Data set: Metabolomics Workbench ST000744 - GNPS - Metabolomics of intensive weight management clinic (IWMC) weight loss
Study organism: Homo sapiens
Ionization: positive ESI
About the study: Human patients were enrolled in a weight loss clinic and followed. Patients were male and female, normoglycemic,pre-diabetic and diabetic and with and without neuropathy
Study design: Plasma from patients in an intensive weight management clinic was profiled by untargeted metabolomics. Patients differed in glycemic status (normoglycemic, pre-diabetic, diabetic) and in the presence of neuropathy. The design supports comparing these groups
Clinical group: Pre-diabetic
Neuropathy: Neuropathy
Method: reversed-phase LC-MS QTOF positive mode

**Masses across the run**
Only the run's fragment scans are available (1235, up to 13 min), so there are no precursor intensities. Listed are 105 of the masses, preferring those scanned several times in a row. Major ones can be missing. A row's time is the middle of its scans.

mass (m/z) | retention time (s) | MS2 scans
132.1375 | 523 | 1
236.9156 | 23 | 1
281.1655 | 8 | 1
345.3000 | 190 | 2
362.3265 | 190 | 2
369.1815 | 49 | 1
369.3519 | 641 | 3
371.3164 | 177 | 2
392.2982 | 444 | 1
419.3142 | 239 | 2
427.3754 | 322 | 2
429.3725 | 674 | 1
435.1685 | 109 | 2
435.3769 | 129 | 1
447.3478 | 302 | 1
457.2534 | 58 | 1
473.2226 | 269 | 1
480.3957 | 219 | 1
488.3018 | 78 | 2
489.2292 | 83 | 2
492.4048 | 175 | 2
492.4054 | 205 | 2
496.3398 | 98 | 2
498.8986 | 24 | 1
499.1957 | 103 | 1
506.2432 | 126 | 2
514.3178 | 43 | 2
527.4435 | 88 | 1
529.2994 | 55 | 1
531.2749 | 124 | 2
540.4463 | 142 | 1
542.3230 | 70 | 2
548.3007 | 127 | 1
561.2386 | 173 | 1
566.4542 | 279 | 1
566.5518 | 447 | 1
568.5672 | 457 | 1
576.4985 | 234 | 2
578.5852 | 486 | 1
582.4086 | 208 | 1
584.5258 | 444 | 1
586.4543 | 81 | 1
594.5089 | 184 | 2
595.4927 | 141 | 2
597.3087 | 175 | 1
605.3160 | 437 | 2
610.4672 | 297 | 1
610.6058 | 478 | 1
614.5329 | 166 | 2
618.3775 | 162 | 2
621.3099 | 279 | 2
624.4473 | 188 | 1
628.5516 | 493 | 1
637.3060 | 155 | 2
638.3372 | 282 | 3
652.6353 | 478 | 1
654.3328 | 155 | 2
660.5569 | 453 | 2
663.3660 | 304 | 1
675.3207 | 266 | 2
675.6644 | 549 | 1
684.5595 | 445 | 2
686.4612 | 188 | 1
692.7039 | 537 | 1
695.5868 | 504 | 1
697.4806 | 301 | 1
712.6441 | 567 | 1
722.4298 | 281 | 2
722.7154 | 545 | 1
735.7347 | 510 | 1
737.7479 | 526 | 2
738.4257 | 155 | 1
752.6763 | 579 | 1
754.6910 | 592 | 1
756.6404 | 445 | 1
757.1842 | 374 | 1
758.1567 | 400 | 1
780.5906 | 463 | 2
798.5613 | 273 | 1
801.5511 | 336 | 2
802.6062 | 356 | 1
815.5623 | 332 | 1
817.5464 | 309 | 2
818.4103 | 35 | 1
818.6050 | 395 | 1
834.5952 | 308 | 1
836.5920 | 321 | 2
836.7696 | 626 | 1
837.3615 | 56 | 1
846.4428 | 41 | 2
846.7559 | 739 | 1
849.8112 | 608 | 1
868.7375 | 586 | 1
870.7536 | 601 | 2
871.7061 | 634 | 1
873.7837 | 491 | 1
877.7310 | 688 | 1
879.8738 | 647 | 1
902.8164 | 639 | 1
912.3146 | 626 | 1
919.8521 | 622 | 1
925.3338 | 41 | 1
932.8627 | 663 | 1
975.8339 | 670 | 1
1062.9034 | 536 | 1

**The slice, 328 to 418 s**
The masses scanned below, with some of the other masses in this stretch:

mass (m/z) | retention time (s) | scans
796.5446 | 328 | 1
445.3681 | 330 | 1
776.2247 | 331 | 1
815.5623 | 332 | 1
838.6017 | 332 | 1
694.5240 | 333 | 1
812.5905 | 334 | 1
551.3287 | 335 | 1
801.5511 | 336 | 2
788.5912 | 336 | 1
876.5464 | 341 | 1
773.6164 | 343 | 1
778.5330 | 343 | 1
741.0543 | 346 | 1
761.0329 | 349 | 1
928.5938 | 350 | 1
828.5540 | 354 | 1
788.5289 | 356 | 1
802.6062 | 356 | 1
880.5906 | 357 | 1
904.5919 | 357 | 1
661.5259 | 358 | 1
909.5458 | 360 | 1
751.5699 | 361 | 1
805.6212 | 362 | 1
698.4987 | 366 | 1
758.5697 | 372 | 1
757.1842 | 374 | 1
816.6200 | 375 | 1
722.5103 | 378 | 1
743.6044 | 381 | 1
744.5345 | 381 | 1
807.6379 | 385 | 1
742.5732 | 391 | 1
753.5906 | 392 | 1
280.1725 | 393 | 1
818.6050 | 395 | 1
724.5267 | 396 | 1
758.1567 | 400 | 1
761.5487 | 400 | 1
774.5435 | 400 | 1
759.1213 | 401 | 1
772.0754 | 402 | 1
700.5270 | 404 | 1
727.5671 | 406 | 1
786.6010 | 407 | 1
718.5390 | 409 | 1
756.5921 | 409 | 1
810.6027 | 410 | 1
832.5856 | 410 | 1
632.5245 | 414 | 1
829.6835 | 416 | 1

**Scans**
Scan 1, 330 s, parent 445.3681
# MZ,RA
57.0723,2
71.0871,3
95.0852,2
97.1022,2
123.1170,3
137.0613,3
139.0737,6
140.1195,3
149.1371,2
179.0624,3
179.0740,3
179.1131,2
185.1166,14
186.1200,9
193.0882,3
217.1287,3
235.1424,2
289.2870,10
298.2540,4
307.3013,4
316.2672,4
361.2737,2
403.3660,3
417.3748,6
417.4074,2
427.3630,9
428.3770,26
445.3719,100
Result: Small ions: 123.1170 C9H15+, 95.0852 C7H11+.

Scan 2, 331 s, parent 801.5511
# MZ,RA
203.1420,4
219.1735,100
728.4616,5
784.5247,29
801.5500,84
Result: [M+NH4]+ of C48H69N3O6; best candidate, uncertain: Irganox 3114, CC(C)(C)c1cc(Cn2c(=O)n(Cc3cc(C(C)(C)C)c(O)c(C(C)(C)C)c3)c(=O)n(Cc3cc(C(C)(C)C)c(O)c(C(C)(C)C)c3)c2=O)cc(C(C)(C)C)c1O. Class: Benzene and substituted derivatives.
Peak assignments:
m/z 219.1735 C15H23O+
m/z 728.4616 C44H62N3O6+ loss of C4H11N
m/z 784.5247 C48H70N3O6+ loss of NH3
m/z 801.5500 C48H73N4O6+ (precursor)
Chance of each structure for C48H69N3O6 [M+NH4]+:
Irganox 3114, CC(C)(C)c1cc(Cn2c(=O)n(Cc3cc(C(C)(C)C)c(O)c(C(C)(C)C)c3)c(=O)n(Cc3cc(C(C)(C)C)c(O)c(C(C)(C)C)c3)c2=O)cc(C(C)(C)C)c1O: 0.66
something else: 0.34

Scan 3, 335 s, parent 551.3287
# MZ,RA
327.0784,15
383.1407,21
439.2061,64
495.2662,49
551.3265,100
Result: The ion is C34H48O4P+. Class: Organic phosphoric acids and derivatives.
Peak assignments:
m/z 327.0784 C18H16O4P+
m/z 383.1407 C22H24O4P+
m/z 495.2662 C30H40O4P+ loss of C4H8
m/z 551.3265 C34H48O4P+ (precursor)

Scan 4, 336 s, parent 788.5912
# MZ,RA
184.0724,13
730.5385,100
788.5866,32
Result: Best ion formula, uncertain: C42H83N3O8P+.
Peak assignments:
m/z 184.0724 C5H15NO4P+
m/z 730.5385 C40H77NO8P+ loss of C2H6N2
m/z 788.5866 C42H83N3O8P+ (precursor)
Chance of each structure for C42H82N3O8P [M+H]+:
CCCCCCCCCCCCCCCC(=O)OCC(COP(=O)([O-])OCC[N+](C)(C)C)OC(=O)CCCCCCCCCCCCC1(CCCC)N=N1: 0.14
CCCCCCCCCCCCCCCCCC(=O)OCC(COP(=O)([O-])OCC[N+](C)(C)C)OC(=O)CCCCCCCCCCC1(CCCC)N=N1: 0.05
CCCCCCCCCCCCCCCCCC(=O)OCC(COP(=O)([O-])OCC[N+](C)(C)C)OC(=O)CCCCC1(CCCCCCCCCC)N=N1: 0.03
something else: 0.78

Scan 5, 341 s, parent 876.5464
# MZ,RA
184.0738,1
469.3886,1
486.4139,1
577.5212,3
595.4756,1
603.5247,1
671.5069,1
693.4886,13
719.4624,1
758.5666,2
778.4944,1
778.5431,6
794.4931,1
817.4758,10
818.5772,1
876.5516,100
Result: C50H80NNaO8P+; most likely C50H80NO8P as [M+Na]+. No structure assigned. Class: Glycerophospholipids. A better scan would help confirm this.
Peak assignments:
m/z 469.3886 C28H53O5+
m/z 486.4139 C28H56NO5+
m/z 693.4886 C47H65O4+
m/z 758.5666 C47H77NNaO5+
m/z 817.4758 C47H71NaO8P+ loss of C3H9N
m/z 876.5516 C50H80NNaO8P+ (precursor)

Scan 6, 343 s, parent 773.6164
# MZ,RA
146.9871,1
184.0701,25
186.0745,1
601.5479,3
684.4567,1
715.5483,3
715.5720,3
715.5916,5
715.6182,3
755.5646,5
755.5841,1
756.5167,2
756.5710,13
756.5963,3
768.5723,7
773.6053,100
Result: Best ion formula, uncertain: C43H86N2O7P+.

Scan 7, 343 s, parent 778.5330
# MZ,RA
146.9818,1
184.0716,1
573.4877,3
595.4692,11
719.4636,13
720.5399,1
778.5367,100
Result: Best ion formula, uncertain: C42H78NNaO8P+.
Peak assignments:
m/z 146.9818 C2H5NaO4P+
m/z 573.4877 C37H65O4+
m/z 719.4636 C39H69NaO8P+ loss of C3H9N
m/z 778.5367 C42H78NNaO8P+ (precursor)

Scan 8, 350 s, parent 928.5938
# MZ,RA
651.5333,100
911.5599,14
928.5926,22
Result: A weak lead: PI 40:6, C49H83O13P, [M+NH4]+.
Peak assignments:
m/z 911.5599 C49H84O13P+ loss of NH3
m/z 928.5926 C49H87NO13P+ (precursor)

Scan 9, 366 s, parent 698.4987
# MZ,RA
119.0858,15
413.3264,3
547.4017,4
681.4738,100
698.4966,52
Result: Best ion formula, uncertain: C42H68NO7+.
Peak assignments:
m/z 119.0858 C9H11+
m/z 681.4738 C42H65O7+ loss of NH3
m/z 698.4966 C42H68NO7+ (precursor)
Chance of each structure for C42H64O7 [M+NH4]+:
CCCCCCCCCCCCCCCCCC(=O)OCC(O)C1OC(c2ccc(C)c(C)c2)OC2COC(c3ccc(C)c(C)c3)OC21: 0.14
something else: 0.86

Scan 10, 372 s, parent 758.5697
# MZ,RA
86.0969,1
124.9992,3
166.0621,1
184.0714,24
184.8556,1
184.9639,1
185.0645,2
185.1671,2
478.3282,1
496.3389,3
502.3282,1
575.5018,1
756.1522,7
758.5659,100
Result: The ion is C42H81NO8P+.

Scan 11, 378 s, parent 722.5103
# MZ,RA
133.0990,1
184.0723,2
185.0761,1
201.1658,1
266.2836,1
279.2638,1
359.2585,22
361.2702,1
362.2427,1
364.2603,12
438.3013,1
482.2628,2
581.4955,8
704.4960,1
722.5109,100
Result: Best ion formula, uncertain: C41H73NO7P+. This ion alone may not settle the call.
Peak assignments:
m/z 184.0723 C5H15NO4P+
m/z 266.2836 C18H36N+
m/z 359.2585 C23H35O3+
m/z 364.2603 C18H39NO4P+
m/z 722.5109 C41H73NO7P+ (precursor)

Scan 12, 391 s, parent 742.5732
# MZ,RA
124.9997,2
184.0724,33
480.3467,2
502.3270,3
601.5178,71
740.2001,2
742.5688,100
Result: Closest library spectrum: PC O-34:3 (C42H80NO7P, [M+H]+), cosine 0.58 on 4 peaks; too weak to name it. Ranked ion formulas (unconfirmed): C42H81NO7P+, score 0.78. If right, neutral C42H80NO7P, [M+H]+. If C42H81NO7P+: fragment formulas: 601.5178 C39H69O4+, 502.3270 C26H49NO6P+, 184.0724 C5H15NO4P+.

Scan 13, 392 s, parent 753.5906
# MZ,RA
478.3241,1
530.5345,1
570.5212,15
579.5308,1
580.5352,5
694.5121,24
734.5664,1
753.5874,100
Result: Probably SM 36:1;O2, C41H83N2O6P, as [M+Na]+.
Peak assignments:
m/z 478.3241 C22H50NNaO6P+
m/z 694.5121 C38H74NNaO6P+ loss of C3H9N
m/z 753.5874 C41H83N2NaO6P+ (precursor)

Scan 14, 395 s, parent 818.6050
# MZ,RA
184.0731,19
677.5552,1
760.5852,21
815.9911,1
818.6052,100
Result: Best ion formula, uncertain: C48H85NO7P+. The call may need more than this one scan.

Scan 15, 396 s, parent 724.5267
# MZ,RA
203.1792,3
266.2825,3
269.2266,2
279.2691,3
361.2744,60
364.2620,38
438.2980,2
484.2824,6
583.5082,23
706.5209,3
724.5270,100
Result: A weak lead: PE O-36:5, C41H74NO7P, [M+H]+.
Peak assignments:
m/z 203.1792 C15H23+
m/z 266.2825 C18H36N+
m/z 269.2266 C20H29+
m/z 279.2691 C19H35O+
m/z 361.2744 C23H37O3+
m/z 484.2824 C25H43NO6P+
m/z 583.5082 C39H67O3+
m/z 724.5270 C41H75NO7P+ (precursor)

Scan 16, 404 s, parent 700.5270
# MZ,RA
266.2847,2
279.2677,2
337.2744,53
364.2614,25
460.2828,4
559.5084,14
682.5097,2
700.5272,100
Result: A weak lead: PE O-34:3, C39H74NO7P, [M+H]+.
Peak assignments:
m/z 337.2744 C21H37O3+
m/z 460.2828 C23H43NO6P+
m/z 559.5084 C37H67O3+
m/z 700.5272 C39H75NO7P+ (precursor)

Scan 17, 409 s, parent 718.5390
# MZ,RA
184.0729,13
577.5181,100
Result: Best ion formula, uncertain: C39H77NO8P+. Class: Glycerophospholipids.
Peak assignments:
m/z 184.0729 C5H15NO4P+
m/z 577.5181 C37H69O4+

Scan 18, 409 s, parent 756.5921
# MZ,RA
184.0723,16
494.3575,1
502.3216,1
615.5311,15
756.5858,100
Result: Best ion formula, uncertain: C43H83NO7P+. Class: Glycerophospholipids.
Peak assignments:
m/z 184.0723 C5H15NO4P+
m/z 494.3575 C25H53NO6P+
m/z 615.5311 C40H71O4+
m/z 756.5858 C43H83NO7P+ (precursor)

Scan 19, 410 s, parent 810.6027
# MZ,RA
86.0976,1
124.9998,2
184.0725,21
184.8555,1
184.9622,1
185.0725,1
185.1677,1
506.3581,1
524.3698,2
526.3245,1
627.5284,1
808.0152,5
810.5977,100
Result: Fragments are those of a phosphatidylcholine. Mass fits PC 38:4, C46H84NO8P, as [M+H]+.
Peak assignments:
m/z 124.9998 C2H6O4P+
m/z 184.0725 C5H15NO4P+
m/z 524.3698 C26H55NO7P+
m/z 810.5977 C46H85NO8P+ (precursor)

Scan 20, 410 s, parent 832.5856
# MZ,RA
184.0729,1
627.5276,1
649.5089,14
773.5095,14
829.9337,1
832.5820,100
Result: Elutes with scan 19, and together they fit one molecule, C46H84NO8P, as [M+H]+ there and [M+Na]+ here. The ion is then C46H84NNaO8P+.
Peak assignments:
m/z 773.5095 C43H75NaO8P+ loss of C3H9N
m/z 832.5820 C46H84NNaO8P+ (precursor)

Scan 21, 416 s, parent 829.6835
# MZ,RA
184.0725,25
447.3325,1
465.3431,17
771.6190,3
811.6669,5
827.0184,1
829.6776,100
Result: C47H94N2O7P+; most likely C47H93N2O7P as [M+H]+. No structure assigned.
Peak assignments:
m/z 184.0725 C5H15NO4P+
m/z 465.3431 C23H50N2O5P+
m/z 811.6669 C47H92N2O6P+ loss of H2O
m/z 829.6776 C47H94N2O7P+ (precursor)

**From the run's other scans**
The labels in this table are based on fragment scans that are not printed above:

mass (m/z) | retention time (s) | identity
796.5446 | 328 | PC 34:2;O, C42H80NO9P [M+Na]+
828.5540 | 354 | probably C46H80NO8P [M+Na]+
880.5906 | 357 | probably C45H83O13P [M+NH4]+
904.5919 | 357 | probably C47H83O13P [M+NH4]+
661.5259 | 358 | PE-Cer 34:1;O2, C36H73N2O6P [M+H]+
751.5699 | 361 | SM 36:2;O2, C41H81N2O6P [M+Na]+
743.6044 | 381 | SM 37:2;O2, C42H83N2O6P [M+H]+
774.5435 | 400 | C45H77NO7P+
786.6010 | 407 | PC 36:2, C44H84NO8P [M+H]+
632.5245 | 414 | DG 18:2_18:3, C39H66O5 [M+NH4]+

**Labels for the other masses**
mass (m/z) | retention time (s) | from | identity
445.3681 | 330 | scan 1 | unknown
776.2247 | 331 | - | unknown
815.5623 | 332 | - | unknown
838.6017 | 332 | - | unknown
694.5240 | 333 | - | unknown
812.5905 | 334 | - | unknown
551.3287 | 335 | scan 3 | C34H48O4P+
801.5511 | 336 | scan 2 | tentatively Irganox 3114, C48H69N3O6 [M+NH4]+, usually a lab contaminant
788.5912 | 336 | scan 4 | tentatively C42H83N3O8P+
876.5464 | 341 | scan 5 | probably C50H80NO8P [M+Na]+
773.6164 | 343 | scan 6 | tentatively C43H86N2O7P+
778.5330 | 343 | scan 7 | tentatively C42H78NNaO8P+
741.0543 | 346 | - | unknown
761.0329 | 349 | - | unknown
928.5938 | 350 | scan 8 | tentatively PI 40:6, C49H83O13P [M+NH4]+
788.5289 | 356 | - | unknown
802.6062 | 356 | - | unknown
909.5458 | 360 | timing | probably [M+Na]+ of the molecule that gives 904.5919 (C47H83O13P)
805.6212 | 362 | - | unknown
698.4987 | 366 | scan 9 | tentatively C42H68NO7+
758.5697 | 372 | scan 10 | probably C42H81NO8P+
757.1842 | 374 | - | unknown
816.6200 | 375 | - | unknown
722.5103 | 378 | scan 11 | tentatively C41H73NO7P+
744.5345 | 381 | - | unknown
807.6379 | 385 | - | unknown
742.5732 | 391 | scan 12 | unknown
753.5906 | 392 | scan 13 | likely SM 36:1;O2, C41H83N2O6P [M+Na]+
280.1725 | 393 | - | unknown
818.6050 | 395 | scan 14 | tentatively C48H85NO7P+
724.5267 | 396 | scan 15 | tentatively PE O-36:5, C41H74NO7P [M+H]+
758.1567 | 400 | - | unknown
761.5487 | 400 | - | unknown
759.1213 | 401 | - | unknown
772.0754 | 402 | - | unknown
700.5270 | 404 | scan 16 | tentatively PE O-34:3, C39H74NO7P [M+H]+
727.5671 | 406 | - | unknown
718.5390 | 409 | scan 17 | tentatively C39H77NO8P+
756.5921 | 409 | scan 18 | tentatively C43H83NO7P+
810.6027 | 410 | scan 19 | PC 38:4, C46H84NO8P [M+H]+
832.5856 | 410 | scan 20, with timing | probably [M+Na]+ of the molecule that gives 810.6027 (PC 38:4)
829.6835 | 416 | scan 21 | probably C47H93N2O7P [M+H]+

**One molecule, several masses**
- At 357 s, 2 masses probably come from one molecule, C47H83O13P: 904.5919 [M+NH4]+ and 909.5458 [M+Na]+.
- At 410 s, 2 masses probably come from one molecule, PC 38:4 (C46H84NO8P): 810.6027 [M+H]+ and 832.5856 [M+Na]+.